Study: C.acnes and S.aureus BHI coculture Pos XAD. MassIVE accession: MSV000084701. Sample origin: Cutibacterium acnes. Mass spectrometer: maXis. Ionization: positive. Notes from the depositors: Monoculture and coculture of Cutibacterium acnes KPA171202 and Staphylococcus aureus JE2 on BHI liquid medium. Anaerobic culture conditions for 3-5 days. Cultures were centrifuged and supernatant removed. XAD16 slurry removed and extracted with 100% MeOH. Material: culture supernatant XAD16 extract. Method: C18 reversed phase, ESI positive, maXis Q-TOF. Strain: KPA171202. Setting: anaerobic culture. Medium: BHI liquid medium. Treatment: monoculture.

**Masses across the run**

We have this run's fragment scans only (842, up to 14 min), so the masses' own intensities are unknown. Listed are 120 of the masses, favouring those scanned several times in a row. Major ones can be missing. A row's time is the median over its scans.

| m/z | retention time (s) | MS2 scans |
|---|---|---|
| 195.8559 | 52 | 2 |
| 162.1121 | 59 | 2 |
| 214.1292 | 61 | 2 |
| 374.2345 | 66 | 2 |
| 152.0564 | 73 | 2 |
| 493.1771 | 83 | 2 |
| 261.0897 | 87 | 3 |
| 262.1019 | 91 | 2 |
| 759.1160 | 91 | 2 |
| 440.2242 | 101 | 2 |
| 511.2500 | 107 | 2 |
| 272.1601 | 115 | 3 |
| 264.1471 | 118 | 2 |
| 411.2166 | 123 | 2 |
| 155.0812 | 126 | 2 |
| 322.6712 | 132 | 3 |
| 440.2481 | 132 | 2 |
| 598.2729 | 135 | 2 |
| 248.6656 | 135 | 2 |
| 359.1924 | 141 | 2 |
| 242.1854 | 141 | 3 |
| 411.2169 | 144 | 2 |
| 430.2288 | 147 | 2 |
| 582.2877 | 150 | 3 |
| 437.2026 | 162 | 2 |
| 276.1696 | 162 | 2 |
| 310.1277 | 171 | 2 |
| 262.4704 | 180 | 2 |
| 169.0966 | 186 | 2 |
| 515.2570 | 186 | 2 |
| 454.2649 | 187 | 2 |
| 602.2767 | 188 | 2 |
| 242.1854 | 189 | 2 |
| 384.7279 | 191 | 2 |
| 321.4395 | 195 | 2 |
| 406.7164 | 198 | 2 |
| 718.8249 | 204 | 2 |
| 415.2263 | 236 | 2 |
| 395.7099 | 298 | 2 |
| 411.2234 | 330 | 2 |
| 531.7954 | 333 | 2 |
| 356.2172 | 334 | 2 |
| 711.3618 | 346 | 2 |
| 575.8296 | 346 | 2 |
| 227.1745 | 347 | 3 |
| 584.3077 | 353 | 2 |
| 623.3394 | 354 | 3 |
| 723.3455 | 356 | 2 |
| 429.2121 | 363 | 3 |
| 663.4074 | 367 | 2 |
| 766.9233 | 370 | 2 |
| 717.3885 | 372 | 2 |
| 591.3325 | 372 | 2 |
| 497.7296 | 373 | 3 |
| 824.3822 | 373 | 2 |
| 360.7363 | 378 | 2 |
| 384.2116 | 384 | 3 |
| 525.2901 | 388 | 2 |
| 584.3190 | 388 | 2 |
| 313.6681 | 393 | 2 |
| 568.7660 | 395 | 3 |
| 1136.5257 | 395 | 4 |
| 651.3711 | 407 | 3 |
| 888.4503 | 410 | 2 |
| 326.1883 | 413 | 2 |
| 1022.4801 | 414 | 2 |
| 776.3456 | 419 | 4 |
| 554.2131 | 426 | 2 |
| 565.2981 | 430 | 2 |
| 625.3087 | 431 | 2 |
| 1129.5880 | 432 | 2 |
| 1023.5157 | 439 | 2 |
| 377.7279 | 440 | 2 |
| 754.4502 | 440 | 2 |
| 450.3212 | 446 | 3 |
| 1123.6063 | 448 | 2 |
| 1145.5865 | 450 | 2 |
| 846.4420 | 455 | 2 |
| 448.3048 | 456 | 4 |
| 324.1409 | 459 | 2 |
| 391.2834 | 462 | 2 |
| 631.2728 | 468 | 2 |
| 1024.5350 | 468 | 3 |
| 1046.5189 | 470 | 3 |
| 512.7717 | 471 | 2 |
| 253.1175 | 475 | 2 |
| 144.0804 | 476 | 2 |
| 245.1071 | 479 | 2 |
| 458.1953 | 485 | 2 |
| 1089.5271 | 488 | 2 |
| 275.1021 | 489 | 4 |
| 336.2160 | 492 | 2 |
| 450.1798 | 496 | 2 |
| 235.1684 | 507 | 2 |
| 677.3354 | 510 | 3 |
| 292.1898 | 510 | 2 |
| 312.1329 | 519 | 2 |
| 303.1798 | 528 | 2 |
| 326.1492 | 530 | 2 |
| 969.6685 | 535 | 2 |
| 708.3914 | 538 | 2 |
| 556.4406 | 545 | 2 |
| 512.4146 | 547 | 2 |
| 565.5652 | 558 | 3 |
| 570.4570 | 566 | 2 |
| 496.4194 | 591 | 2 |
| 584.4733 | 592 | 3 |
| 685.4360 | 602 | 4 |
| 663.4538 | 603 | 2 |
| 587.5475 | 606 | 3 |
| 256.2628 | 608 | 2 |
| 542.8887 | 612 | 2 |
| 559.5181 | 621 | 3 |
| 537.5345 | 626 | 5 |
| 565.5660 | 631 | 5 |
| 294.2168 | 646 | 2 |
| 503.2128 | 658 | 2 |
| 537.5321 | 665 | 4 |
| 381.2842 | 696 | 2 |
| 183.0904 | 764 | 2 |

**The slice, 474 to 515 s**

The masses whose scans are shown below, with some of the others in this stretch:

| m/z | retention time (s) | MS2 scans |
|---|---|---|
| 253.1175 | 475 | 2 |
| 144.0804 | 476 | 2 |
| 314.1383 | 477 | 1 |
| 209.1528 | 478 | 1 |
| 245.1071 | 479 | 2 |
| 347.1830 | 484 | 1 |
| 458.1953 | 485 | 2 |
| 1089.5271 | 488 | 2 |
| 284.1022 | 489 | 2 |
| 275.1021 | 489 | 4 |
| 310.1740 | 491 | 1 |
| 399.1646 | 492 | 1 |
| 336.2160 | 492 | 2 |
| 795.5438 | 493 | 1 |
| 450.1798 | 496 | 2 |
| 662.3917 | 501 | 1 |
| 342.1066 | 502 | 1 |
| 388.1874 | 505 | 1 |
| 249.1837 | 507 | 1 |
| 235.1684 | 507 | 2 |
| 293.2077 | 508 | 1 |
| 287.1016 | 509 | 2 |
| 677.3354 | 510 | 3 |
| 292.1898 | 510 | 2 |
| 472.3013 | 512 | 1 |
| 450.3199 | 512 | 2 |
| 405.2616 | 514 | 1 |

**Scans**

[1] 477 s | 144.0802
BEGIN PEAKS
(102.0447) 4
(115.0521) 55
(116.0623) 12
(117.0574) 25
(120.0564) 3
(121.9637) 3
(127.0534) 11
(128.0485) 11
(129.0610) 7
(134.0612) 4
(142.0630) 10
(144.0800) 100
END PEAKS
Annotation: Ion formula C10H10N+; adduct and structure open.

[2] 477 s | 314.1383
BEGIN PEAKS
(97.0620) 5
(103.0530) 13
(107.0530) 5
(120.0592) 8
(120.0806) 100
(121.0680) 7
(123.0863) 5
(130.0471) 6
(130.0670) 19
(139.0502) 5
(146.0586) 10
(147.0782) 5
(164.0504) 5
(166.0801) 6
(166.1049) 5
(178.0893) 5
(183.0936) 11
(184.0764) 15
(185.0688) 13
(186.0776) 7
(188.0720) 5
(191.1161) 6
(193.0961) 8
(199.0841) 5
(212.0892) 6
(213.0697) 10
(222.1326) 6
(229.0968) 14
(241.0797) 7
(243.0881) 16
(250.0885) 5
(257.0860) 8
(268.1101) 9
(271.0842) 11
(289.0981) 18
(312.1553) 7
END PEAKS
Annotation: C18H20NO4+; most likely C18H19NO4 as [M+H]+. No structure assigned.
Assigned peaks:
  103.0530: C8H7+
  120.0806: C8H10N+
  146.0586: C9H8NO+
  185.0688: C8H11NO4+•
  213.0697: C17H9+
  243.0881: C14H13NO3+•
  271.0842: C15H13NO4+•

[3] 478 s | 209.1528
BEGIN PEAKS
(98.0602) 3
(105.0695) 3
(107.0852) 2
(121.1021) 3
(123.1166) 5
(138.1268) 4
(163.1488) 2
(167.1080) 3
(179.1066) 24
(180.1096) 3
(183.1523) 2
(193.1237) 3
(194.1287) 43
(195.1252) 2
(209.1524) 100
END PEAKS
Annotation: C13H21O2+; most likely C13H20O2 as [M+H]+. No structure assigned.
Assigned peaks:
  105.0695: C8H9+
  107.0852: C8H11+
  123.1166: C9H15+ loss of C4H6O2
  179.1066: C11H15O2+ loss of C2H6
  194.1287: C12H18O2+•
  209.1524: C13H21O2+ (precursor)

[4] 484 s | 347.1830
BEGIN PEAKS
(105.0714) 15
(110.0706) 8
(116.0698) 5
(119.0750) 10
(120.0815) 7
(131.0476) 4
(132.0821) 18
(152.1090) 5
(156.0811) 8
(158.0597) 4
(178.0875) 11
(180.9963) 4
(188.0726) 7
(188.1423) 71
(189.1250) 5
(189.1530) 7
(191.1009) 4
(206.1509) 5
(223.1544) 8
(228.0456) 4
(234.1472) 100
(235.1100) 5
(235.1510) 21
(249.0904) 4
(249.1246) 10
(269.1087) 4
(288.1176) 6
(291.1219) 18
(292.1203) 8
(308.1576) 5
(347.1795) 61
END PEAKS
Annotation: Best ion formula, uncertain: C18H28NaO5+. Another ion of the same compound would help confirm this.

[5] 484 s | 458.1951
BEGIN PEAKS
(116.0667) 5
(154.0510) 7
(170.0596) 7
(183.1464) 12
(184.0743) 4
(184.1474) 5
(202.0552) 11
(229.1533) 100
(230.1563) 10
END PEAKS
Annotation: Best ion formula, uncertain: C20H32N3O7S+.
Assigned peaks:
  202.0552: C11H10N2S+•
  229.1533: C11H21N2O3+

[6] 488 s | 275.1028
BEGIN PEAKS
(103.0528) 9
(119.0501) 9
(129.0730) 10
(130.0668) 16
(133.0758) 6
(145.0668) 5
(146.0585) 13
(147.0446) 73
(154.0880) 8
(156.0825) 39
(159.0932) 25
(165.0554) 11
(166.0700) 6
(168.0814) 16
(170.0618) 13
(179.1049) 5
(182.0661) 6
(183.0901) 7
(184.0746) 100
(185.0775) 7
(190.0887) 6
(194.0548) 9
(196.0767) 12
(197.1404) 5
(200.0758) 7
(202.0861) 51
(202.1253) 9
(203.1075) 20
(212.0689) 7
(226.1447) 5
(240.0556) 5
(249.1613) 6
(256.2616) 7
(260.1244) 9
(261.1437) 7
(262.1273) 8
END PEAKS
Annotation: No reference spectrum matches. Formula: undetermined. Small ions: 168.0814 C12H10N+, 133.0758 C8H9N2+.

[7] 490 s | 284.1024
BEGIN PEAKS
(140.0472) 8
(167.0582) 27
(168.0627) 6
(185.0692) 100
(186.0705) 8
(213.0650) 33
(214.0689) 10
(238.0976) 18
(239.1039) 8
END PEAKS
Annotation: Best ion formula, uncertain: C15H14N3O3+. This scan alone may not settle the call.

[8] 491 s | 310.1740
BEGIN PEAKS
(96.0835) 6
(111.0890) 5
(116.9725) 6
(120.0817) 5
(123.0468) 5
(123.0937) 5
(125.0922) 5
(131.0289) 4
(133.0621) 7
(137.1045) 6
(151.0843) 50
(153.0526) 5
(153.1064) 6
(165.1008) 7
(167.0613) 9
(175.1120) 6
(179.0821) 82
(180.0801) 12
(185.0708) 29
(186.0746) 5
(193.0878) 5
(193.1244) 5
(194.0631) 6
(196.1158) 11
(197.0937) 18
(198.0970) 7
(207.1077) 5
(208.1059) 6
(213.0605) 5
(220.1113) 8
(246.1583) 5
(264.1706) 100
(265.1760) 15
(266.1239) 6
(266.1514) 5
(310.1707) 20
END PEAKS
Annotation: Best ion formula, uncertain: C15H24N3O4+. This scan alone may not settle the call.
Assigned peaks:
  165.1008: C9H13N2O+
  175.1120: C12H15O+
  179.0821: C9H11N2O2+
  180.0801: C13H10N+
  197.0937: C12H11N3+•
  246.1583: C14H20N3O+ loss of CH2O2 + H2O
  264.1706: C14H22N3O2+ loss of CH2O2

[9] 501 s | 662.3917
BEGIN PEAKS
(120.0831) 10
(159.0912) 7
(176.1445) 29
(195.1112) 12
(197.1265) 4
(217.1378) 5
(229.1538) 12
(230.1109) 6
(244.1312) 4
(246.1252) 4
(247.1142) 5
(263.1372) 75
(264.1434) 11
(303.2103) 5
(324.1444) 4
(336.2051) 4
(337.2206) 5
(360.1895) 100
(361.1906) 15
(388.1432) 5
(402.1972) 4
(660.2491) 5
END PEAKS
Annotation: Best ion formula, uncertain: C37H52N5O6+.
Assigned peaks:
  159.0912: C10H11N2+
  229.1538: C11H21N2O3+
  303.2103: C23H27+
  336.2051: C21H26N3O+
  337.2206: C17H29N4O3+
  360.1895: C19H26N3O4+

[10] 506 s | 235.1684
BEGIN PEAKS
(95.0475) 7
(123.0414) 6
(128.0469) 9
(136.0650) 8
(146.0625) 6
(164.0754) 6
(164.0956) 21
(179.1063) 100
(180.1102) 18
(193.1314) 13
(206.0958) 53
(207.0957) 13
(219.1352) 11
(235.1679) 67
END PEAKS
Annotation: Likely 3,5-Ditert-butyl-4-hydroxybenzaldehyde, CC(C)(C)c1cc(C=O)cc(C(C)(C)C)c1O (C15H22O2, [M+H]+).

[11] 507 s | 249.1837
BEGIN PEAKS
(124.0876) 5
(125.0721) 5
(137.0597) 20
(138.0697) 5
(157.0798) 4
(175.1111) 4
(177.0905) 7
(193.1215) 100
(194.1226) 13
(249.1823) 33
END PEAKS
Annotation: Best ion formula, uncertain: C16H25O2+. This scan alone may not settle the call.
Assigned peaks:
  137.0597: C8H9O2+
  175.1111: C12H15O+ loss of C4H10O
  177.0905: C11H13O2+ loss of C5H12
  193.1215: C12H17O2+ loss of C4H8
  249.1823: C16H25O2+ (precursor)
Structure candidates for C16H24O2 [M+H]+, most likely first:
  3',5'-Bis(tert-butyl)-4'-hydroxyacetophenone, CC(=O)c1cc(C(C)(C)C)c(O)c(C(C)(C)C)c1, p=0.12
  2,2-dimethyl-6-pentyl-3,4-dihydrochromen-5-ol, CCCCCc1ccc2c(c1O)CCC(C)(C)O2, p=0.04
  2,2,4,5-tetramethyl-8-propyl-3,4-dihydrochromen-7-ol, CCCc1c(O)cc(C)c2c1OC(C)(C)CC2C, p=0.03
  something else, p=0.81

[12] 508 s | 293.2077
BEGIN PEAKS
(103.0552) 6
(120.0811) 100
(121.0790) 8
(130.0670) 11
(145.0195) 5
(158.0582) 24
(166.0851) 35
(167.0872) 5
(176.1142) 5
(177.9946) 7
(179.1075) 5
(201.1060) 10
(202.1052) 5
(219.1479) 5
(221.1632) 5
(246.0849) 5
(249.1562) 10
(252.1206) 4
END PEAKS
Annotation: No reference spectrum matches. Formula: undetermined.

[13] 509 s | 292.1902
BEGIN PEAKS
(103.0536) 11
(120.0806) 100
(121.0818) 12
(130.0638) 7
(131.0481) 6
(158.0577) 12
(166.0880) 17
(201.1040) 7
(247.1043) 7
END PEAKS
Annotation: C17H26NO3+; most likely C17H25NO3 as [M+H]+. No structure assigned. Class: Carboxylic acids and derivatives. This scan alone may not settle the call.
Assigned peaks:
  103.0536: C8H7+
  120.0806: C8H10N+
  130.0638: C9H8N+
  131.0481: C9H7O+

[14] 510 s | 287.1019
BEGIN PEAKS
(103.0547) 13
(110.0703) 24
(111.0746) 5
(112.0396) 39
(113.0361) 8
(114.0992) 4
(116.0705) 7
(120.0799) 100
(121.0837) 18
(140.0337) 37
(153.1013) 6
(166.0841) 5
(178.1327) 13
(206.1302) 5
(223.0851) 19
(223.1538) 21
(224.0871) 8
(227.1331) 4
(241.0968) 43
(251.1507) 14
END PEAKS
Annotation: Tentatively O=C(NC(Cc1ccccc1)C(=O)O)c1ncccc1O (C15H14N2O4, [M+H]+). Class: Carboxylic acids and derivatives.
Assigned peaks:
  103.0547: C8H7+
  112.0396: C5H6NO2+
  116.0705: C5H10NO2+
  120.0799: C8H10N+
  140.0337: C6H6NO3+
  223.0851: C14H11N2O+ loss of CH2O2 + H2O
  241.0968: C14H13N2O2+ loss of CH2O2
Structure candidates for C15H14N2O4 [M+H]+, most likely first:
  O=C(NC(Cc1ccccc1)C(=O)O)c1ncccc1O, p=0.57
  something else, p=0.43

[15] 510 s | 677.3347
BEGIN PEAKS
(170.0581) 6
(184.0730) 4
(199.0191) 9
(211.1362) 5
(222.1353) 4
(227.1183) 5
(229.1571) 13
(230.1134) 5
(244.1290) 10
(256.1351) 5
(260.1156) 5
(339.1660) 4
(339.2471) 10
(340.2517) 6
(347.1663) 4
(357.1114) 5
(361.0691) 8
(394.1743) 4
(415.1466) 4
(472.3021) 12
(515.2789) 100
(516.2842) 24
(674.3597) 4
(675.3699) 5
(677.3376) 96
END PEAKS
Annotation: C30H54NaO15+; most likely C30H54O15 as [M+Na]+. No structure assigned. This scan alone may not settle the call.
Assigned peaks:
  339.1660: C14H27O9+
  347.1663: C14H28NaO8+
  357.1114: C23H17O4+
  515.2789: C24H44NaO10+
  677.3376: C30H54NaO15+ (precursor)

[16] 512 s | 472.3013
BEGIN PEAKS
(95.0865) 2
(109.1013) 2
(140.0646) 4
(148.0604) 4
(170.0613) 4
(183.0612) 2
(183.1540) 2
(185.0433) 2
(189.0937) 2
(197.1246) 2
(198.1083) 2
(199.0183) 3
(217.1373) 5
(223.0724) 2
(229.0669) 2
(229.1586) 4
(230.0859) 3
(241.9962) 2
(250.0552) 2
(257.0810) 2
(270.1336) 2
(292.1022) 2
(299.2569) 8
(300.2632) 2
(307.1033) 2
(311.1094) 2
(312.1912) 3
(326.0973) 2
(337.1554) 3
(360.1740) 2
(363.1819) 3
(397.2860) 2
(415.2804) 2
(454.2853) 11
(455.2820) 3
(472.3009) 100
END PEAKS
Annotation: Ion formula C26H43NNaO5+; adduct and structure open. Another ion of the same compound would help confirm this.

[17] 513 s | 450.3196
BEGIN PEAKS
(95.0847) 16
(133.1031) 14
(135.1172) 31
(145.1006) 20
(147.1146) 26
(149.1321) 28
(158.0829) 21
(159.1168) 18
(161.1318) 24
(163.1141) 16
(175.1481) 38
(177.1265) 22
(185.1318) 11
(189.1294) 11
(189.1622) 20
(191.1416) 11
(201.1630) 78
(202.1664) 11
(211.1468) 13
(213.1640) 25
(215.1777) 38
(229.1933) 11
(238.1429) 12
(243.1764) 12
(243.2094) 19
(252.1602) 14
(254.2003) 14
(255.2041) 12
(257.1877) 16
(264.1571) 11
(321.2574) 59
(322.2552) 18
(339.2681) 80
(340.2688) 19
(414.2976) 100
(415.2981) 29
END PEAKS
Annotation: Formula C26H43NO5, ion [M+H]+. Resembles Glycoursodeoxycholic acid (CC(CCC(=O)NCC(=O)O)C1CCC2C3C(O)CC4CC(O)CCC4(C)C3CCC12C) but not peak for peak; possibly an isomer. Alternative with the same formula: glycodeoxycholic acid (CC(CCC(=O)NCC(=O)O)C1CCC2C3CCC4CC(O)CCC4(C)C3CC(O)C12C).
Assigned peaks:
  95.0847: C7H11+
  135.1172: C10H15+
  145.1006: C11H13+
  149.1321: C11H17+
  159.1168: C12H15+
  161.1318: C12H17+
  175.1481: C13H19+
  177.1265: C12H17O+
  185.1318: C14H17+
  189.1622: C14H21+
  191.1416: C13H19O+
  201.1630: C15H21+
  211.1468: C16H19+
  213.1640: C16H21+
  215.1777: C16H23+
  238.1429: C13H20NO3+
  243.2094: C18H27+
  252.1602: C14H22NO3+
  257.1877: C18H25O+
  264.1571: C15H22NO3+
  321.2574: C24H33+
  339.2681: C24H35O+
  414.2976: C26H40NO3+ loss of 2 H2O

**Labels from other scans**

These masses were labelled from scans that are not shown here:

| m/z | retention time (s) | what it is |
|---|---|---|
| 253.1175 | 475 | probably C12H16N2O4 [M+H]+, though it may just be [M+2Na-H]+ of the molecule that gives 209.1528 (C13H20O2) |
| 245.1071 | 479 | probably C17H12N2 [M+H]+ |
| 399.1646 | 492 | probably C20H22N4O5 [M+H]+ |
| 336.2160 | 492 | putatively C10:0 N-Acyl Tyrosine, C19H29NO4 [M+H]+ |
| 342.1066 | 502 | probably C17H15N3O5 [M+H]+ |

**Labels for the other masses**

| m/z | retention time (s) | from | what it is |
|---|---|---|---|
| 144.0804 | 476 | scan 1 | probably C10H10N+ |
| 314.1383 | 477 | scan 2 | probably C18H19NO4 [M+H]+ |
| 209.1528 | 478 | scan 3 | probably C13H20O2 [M+H]+ |
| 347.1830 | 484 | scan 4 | tentatively C18H28NaO5+ |
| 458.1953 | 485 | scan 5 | tentatively C20H32N3O7S+ |
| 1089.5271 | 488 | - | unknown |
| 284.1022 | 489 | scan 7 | tentatively C15H14N3O3+ |
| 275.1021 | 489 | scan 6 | unknown |
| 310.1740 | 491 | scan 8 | tentatively C15H24N3O4+ |
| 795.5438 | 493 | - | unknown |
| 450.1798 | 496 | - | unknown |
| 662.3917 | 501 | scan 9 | tentatively C37H52N5O6+ |
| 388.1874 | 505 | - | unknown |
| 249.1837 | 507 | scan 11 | tentatively C16H25O2+ |
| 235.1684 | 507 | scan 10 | likely 3,5-Ditert-butyl-4-hydroxybenzaldehyde, C15H22O2 [M+H]+, usually a lab contaminant |
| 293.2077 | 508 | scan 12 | unknown |
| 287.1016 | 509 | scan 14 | tentatively O=C(NC(Cc1ccccc1)C(=O)O)c1ncccc1O, C15H14N2O4 [M+H]+ |
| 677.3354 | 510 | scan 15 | probably C30H54O15 [M+Na]+ |
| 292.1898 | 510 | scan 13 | probably C17H25NO3 [M+H]+ |
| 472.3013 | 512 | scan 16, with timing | probably [M+Na]+ of the molecule that gives 450.3199 (tentatively Glycoursodeoxycholic acid or an isomer) |
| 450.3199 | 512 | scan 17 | tentatively Glycoursodeoxycholic acid or an isomer, C26H43NO5 [M+H]+ |
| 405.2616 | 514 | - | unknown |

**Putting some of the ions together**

- At 512 s, 2 masses probably come from one molecule, tentatively Glycoursodeoxycholic acid or an isomer (C26H43NO5): 450.3199 [M+H]+ and 472.3013 [M+Na]+.